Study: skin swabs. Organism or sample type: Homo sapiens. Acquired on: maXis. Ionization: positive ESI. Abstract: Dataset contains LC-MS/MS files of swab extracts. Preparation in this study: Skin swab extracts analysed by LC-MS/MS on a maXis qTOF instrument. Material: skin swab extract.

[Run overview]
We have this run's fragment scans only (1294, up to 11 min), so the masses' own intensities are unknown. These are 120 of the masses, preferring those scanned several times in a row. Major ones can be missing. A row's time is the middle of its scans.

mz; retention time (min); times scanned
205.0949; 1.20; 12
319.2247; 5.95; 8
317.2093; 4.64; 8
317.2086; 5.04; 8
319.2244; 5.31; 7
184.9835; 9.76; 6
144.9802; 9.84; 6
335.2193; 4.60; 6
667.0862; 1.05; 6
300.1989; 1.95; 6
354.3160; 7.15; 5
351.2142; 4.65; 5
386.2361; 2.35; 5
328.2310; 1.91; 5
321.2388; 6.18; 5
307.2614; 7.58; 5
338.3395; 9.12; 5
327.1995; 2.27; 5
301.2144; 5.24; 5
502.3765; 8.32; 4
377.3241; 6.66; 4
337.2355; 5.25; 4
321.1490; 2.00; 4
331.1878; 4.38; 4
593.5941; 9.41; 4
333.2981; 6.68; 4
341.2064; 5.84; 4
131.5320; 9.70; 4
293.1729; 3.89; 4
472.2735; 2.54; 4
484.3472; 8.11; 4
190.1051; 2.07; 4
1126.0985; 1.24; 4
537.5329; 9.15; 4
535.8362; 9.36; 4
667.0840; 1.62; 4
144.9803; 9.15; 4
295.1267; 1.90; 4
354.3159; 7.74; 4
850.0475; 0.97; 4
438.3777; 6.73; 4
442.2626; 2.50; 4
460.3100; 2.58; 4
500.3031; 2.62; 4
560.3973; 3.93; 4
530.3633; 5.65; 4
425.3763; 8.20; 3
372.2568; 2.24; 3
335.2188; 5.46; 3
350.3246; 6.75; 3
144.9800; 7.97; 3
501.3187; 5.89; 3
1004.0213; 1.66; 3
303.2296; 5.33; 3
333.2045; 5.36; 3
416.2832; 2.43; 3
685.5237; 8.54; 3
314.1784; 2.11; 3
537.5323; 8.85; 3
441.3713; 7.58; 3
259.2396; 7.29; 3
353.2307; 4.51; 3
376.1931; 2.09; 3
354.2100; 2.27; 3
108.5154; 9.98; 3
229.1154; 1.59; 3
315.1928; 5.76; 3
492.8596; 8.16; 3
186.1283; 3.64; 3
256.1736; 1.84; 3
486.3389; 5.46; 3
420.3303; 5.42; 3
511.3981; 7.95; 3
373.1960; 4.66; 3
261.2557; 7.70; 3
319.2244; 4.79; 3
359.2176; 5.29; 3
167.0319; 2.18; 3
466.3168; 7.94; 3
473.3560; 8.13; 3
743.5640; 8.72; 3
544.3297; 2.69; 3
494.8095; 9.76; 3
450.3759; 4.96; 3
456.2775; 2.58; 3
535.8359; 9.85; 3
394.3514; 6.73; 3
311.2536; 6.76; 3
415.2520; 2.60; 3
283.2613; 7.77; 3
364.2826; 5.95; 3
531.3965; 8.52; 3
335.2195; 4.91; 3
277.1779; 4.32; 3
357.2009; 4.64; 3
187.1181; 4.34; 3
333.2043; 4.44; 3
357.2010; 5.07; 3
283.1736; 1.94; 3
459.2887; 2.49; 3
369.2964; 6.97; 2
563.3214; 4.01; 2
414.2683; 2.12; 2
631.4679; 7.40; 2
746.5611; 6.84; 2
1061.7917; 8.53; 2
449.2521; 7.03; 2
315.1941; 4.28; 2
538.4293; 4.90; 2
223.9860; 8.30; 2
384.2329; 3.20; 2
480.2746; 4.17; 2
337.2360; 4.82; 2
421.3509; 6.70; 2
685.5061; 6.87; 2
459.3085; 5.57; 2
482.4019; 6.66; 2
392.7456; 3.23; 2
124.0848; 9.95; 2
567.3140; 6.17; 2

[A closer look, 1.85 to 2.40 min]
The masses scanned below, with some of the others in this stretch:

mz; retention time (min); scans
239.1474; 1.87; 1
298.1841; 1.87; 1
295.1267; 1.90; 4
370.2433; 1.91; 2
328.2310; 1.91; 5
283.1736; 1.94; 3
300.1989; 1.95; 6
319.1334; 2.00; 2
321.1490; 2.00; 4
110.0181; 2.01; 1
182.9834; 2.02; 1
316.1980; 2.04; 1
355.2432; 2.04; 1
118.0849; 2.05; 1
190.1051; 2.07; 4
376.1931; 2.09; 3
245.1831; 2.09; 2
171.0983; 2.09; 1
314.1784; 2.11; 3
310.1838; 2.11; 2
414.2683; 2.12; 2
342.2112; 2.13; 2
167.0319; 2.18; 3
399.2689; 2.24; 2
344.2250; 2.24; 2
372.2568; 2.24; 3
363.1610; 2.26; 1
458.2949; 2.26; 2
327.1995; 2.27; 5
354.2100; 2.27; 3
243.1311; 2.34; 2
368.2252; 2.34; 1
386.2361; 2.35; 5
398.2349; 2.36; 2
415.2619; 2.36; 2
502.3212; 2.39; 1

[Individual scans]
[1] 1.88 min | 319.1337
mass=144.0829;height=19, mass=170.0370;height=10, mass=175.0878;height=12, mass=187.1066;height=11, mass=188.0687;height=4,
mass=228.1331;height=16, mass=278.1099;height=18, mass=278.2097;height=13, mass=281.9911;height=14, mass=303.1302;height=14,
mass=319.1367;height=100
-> Best ion formula, uncertain: C12H24NaO8+. Another ion of the same compound would help confirm this.

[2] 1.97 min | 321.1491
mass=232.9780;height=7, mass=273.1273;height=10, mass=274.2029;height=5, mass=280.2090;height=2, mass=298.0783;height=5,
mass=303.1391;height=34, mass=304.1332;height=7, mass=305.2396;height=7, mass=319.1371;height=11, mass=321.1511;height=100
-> Candidate ion formulas, none certain: C18H25O3S+, score 0.22. Neutral losses: H2O to 303.1391.

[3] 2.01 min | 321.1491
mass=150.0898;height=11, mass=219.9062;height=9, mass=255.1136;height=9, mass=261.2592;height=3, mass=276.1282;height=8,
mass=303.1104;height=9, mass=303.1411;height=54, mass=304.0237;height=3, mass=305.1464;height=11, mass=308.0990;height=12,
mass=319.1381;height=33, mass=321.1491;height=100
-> Best ion formula, uncertain: C19H22NaO3+. Another ion of the same compound would help confirm this.

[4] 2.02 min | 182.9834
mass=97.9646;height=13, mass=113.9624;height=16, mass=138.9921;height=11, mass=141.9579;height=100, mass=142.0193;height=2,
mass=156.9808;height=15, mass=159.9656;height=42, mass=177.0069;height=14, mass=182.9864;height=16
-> Likely inorganic or metal-containing ion. Estimated probability 0.80.

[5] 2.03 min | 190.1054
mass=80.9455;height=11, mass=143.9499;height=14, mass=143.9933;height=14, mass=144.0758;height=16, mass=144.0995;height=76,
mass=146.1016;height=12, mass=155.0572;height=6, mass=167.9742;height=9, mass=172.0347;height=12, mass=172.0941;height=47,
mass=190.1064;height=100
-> Composition C8H16NO4+; not identified further. A better scan would help confirm this.

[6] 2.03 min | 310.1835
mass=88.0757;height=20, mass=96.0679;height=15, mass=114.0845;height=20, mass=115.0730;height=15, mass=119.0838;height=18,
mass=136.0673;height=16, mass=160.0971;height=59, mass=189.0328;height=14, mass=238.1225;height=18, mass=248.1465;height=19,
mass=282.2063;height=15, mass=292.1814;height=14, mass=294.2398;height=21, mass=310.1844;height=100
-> Composition C13H28NO7+; not identified further. A better scan would help confirm this.

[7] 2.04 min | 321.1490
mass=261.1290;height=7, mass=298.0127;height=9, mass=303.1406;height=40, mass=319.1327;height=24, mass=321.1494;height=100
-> Best ion formula, uncertain: C19H22NaO3+. Another ion of the same compound would help confirm this.

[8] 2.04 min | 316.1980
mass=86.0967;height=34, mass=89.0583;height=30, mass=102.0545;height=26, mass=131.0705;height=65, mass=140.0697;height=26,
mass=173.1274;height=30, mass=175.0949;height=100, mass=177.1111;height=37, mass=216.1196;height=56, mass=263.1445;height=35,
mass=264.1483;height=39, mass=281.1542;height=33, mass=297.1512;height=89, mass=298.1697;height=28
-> By mass alone: 102.0545 C4H8NO2+, 89.0583 C4H9O2+, 86.0967 C5H12N+. Often a marker: 89.0583 (polyethylene glycol unit), 86.0967 (leucine or isoleucine immonium); isomers are possible.

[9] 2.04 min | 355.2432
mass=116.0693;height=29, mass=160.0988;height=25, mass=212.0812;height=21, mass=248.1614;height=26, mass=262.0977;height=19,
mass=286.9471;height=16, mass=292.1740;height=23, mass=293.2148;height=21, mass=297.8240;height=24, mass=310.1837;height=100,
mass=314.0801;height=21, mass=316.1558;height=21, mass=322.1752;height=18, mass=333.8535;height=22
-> Neutral losses: C2H7N to 310.1837. By mass alone: 116.0693 C5H10NO2+.

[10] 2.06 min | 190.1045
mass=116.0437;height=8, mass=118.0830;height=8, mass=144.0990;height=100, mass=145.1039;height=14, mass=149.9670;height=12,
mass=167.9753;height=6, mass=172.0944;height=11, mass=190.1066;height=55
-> Neutral losses: H2O to 172.0944, CH2O2 to 144.0990.

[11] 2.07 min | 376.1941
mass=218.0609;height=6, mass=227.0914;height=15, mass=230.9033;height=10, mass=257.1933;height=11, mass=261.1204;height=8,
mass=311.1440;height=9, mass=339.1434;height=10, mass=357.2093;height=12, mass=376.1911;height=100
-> Best ion formula, uncertain: C15H31NNaO8+. Another ion of the same compound would help confirm this.

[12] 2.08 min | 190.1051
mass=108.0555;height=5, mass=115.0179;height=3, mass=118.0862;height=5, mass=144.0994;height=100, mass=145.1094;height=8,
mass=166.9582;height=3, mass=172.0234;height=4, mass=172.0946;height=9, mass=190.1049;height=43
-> Best ion formula, uncertain: C8H16NO4+. A better scan would help confirm this.

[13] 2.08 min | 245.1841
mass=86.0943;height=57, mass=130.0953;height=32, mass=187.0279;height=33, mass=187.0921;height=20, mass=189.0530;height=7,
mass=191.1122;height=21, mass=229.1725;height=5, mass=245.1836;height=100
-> Composition C12H25N2O3+; not identified further. A better scan would help confirm this. Much of the strong signal is not assigned to this ion.

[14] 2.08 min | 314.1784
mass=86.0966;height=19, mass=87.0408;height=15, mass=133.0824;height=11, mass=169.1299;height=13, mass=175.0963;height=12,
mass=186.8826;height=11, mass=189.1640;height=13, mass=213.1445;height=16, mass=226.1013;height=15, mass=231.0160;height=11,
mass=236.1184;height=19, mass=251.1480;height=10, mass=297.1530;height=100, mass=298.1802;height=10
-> Best ion formula, uncertain: C19H24NO3+. A better scan would help confirm this.

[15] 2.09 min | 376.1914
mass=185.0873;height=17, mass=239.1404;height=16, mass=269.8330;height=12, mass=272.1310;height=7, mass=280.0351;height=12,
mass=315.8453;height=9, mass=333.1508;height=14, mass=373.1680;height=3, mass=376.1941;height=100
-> Best ion formula, uncertain: C15H31NNaO8+. Another ion of the same compound would help confirm this.

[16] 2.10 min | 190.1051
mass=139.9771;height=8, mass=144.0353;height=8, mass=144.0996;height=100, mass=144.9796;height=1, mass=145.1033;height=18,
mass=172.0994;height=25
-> Best ion formula, uncertain: C8H16NO4+. A better scan would help confirm this.

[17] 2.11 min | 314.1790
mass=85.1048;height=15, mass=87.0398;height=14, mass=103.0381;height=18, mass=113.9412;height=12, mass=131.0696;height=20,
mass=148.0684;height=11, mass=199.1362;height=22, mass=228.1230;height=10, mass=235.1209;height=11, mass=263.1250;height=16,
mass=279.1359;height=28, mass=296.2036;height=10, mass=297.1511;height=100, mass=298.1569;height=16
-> Composition C12H28NO8+; not identified further. A better scan would help confirm this. Much of the strong signal is not assigned to this ion.

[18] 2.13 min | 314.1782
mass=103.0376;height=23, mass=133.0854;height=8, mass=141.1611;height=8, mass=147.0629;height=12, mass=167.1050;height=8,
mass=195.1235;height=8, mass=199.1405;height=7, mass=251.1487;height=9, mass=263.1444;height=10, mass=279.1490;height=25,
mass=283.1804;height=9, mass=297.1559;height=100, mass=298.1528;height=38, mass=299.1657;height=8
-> Composition C19H24NO3+; not identified further. A better scan would help confirm this.

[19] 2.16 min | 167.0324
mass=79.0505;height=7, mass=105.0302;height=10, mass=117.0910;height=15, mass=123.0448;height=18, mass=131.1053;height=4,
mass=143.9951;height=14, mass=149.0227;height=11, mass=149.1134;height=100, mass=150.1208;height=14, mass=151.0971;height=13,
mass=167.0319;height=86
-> Best ion formula, uncertain: C8H7O4+. A better scan would help confirm this. Much of the strong signal is not assigned to this ion.

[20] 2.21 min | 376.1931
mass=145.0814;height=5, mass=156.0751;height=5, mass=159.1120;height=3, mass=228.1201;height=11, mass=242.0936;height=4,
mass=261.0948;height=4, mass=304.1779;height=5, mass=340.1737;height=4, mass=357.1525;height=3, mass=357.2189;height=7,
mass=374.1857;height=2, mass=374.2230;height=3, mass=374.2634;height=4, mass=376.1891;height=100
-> Ion C15H31NNaO8+, likely [M+Na]+ of C15H31NO8; structure open. Another ion of the same compound would help confirm this. Estimated probability 0.87.
Fragment ions: 228.1201 = C9H19NNaO4+ | 261.0948 = C9H18NaO7+ | 304.1779 = C14H26NO6+

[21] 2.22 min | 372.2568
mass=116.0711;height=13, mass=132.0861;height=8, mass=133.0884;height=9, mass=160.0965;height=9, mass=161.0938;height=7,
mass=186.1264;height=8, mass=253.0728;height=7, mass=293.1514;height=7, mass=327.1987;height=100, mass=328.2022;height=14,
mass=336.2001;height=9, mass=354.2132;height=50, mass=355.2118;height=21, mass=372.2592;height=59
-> Neutral losses: C2H7N to 327.1987. By mass alone: 116.0711 C5H10NO2+.

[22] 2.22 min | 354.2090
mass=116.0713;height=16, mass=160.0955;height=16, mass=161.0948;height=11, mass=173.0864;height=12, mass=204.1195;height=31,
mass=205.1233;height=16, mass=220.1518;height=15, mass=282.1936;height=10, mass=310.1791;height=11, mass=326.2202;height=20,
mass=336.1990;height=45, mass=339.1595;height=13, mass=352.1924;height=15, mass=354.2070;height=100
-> Neutral losses: H2O to 336.1990. By mass alone: 116.0713 C5H10NO2+.

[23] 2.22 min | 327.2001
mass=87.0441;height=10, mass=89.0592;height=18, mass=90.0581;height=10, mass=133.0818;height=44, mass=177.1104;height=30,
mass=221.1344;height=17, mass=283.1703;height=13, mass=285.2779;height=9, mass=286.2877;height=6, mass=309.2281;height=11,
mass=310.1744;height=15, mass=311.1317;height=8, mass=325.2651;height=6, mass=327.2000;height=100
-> Composition C14H31O8+; not identified further.

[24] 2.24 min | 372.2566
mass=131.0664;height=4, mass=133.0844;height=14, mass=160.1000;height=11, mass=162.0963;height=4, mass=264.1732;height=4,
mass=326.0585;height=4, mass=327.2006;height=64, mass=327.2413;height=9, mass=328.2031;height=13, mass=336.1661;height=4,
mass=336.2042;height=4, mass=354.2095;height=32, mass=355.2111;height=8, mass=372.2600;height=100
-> Neutral losses: C2H7N to 327.2006.

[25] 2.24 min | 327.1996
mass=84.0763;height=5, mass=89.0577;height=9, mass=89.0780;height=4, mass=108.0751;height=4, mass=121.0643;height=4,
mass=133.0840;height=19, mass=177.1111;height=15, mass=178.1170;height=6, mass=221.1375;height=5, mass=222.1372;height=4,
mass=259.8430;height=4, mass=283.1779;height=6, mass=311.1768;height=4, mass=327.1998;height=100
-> [M+H]+ of C14H30O8, probably heptaethylene glycol, OCCOCCOCCOCCOCCOCCOCCO. Estimated probability 0.84. Likely class: Organooxygen compounds.
Structure candidates for C14H30O8 [M+H]+, most likely first: heptaethylene glycol, OCCOCCOCCOCCOCCOCCOCCO: 84% | something else: 16%
Fragment ions: 89.0577 = C4H9O2+ (piece *CCOCCO) | 121.0643 = C8H9O+ | 133.0840 = C6H13O3+ (piece *CCOCCOCCO) | 177.1111 = C8H17O4+ (piece *CCOCCOCCOCCO) | 221.1375 = C10H21O5+ (piece *CCOCCOCCOCCOCCO) | 283.1779 = C12H27O7+ (C2H4O lost) | 327.1998 = C14H31O8+ precursor

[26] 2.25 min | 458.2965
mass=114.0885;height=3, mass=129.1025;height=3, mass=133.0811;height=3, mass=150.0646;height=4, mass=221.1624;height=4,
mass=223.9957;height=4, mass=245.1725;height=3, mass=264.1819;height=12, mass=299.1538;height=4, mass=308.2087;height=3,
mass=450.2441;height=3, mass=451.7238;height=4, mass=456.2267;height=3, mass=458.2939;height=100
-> Best ion formula, uncertain: C20H44NO10+. A better scan would help confirm this.

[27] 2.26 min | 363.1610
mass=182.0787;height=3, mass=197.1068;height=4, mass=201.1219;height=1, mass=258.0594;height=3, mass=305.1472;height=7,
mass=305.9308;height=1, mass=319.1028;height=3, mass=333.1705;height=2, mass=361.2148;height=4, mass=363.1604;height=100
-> Best ion formula, uncertain: C15H24N4NaO5+. Another ion of the same compound would help confirm this. Estimated probability 0.63.
Fragment ions: 305.1472 = C14H22N2NaO4+ (CH2N2O lost) | 319.1028 = C12H16N4NaO5+ (C3H8 lost) | 363.1604 = C15H24N4NaO5+ precursor

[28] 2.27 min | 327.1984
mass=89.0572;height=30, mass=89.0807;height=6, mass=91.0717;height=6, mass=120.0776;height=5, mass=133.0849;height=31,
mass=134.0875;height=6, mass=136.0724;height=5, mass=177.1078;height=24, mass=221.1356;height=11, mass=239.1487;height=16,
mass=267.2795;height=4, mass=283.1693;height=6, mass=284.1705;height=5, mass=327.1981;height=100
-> Composition C14H31O8+; not identified further. A better scan would help confirm this.

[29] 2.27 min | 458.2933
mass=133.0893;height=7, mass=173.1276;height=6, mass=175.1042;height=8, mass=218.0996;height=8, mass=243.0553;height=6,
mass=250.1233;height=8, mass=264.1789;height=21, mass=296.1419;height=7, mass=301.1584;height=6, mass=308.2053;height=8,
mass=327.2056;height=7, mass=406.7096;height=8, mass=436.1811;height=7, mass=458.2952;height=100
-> Best ion formula, uncertain: C20H44NO10+. A better scan would help confirm this.

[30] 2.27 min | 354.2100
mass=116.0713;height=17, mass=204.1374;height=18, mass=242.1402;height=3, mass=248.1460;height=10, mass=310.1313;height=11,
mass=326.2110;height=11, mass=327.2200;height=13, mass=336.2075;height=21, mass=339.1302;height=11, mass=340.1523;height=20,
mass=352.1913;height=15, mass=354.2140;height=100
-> Composition C15H32NO8+; not identified further. A better scan would help confirm this.

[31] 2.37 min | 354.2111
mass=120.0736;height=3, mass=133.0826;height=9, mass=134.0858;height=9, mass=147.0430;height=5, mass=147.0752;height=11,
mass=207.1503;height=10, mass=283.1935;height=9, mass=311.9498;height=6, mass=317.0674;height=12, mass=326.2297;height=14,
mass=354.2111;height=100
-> Best ion formula, uncertain: C15H32NO8+. A better scan would help confirm this.

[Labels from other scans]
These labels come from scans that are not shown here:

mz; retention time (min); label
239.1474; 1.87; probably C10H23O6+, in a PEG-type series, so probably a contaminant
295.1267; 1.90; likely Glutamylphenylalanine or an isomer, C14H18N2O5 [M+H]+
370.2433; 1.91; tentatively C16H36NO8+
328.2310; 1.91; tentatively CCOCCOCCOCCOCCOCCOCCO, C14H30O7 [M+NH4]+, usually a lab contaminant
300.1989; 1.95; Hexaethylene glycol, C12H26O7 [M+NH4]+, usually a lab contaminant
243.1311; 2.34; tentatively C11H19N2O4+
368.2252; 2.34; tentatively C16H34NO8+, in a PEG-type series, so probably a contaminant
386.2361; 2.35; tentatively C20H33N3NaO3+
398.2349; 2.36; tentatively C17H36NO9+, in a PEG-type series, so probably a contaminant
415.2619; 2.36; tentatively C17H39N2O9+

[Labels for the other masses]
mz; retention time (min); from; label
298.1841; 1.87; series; probably an ethoxylated polymer, one of a series with steps of C2H4O
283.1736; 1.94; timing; probably [M+H]+ of the molecule that gives 300.1989 (Hexaethylene glycol), usually a lab contaminant
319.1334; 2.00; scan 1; tentatively C12H24NaO8+
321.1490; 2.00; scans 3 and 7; tentatively C19H22NaO3+
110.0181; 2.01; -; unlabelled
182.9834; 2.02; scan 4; probably an inorganic or metal-containing ion
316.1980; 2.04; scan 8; unlabelled
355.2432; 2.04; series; probably an ethoxylated polymer, one of a series with steps of C2H4O
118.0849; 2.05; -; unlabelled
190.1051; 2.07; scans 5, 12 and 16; probably C8H16NO4+
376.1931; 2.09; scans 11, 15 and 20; probably C15H31NO8 [M+Na]+
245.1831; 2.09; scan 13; probably C12H25N2O3+ (the spectrum may be mixed)
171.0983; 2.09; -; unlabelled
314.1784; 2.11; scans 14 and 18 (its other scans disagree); tentatively C19H24NO3+
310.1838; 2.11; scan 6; probably C13H28NO7+, in a PEG-type series, so probably a contaminant
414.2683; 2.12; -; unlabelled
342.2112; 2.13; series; probably an ethoxylated polymer, one of a series with steps of C2H4O
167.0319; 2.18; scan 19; tentatively C8H7O4+ (the spectrum may be mixed)
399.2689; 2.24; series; probably an ethoxylated polymer, one of a series with steps of C2H4O
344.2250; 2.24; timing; probably [M+NH4]+ of the molecule that gives 327.1995 (likely heptaethylene glycol), usually a lab contaminant
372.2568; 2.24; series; probably an ethoxylated polymer, one of a series with steps of C2H4O
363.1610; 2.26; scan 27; tentatively C15H24N4NaO5+
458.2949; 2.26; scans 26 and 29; tentatively C20H44NO10+
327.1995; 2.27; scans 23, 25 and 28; likely heptaethylene glycol, C14H30O8 [M+H]+, usually a lab contaminant
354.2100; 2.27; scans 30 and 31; probably C15H32NO8+, in a PEG-type series, so probably a contaminant
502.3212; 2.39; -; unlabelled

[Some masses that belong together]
- At 1.95 min, 2 masses probably come from one molecule, Hexaethylene glycol (C12H26O7), usually a lab contaminant: 300.1989 [M+NH4]+ and 283.1736 [M+H]+.
- At 2.27 min, 2 masses probably come from one molecule, likely heptaethylene glycol (C14H30O8), usually a lab contaminant: 327.1995 [M+H]+ and 344.2250 [M+NH4]+.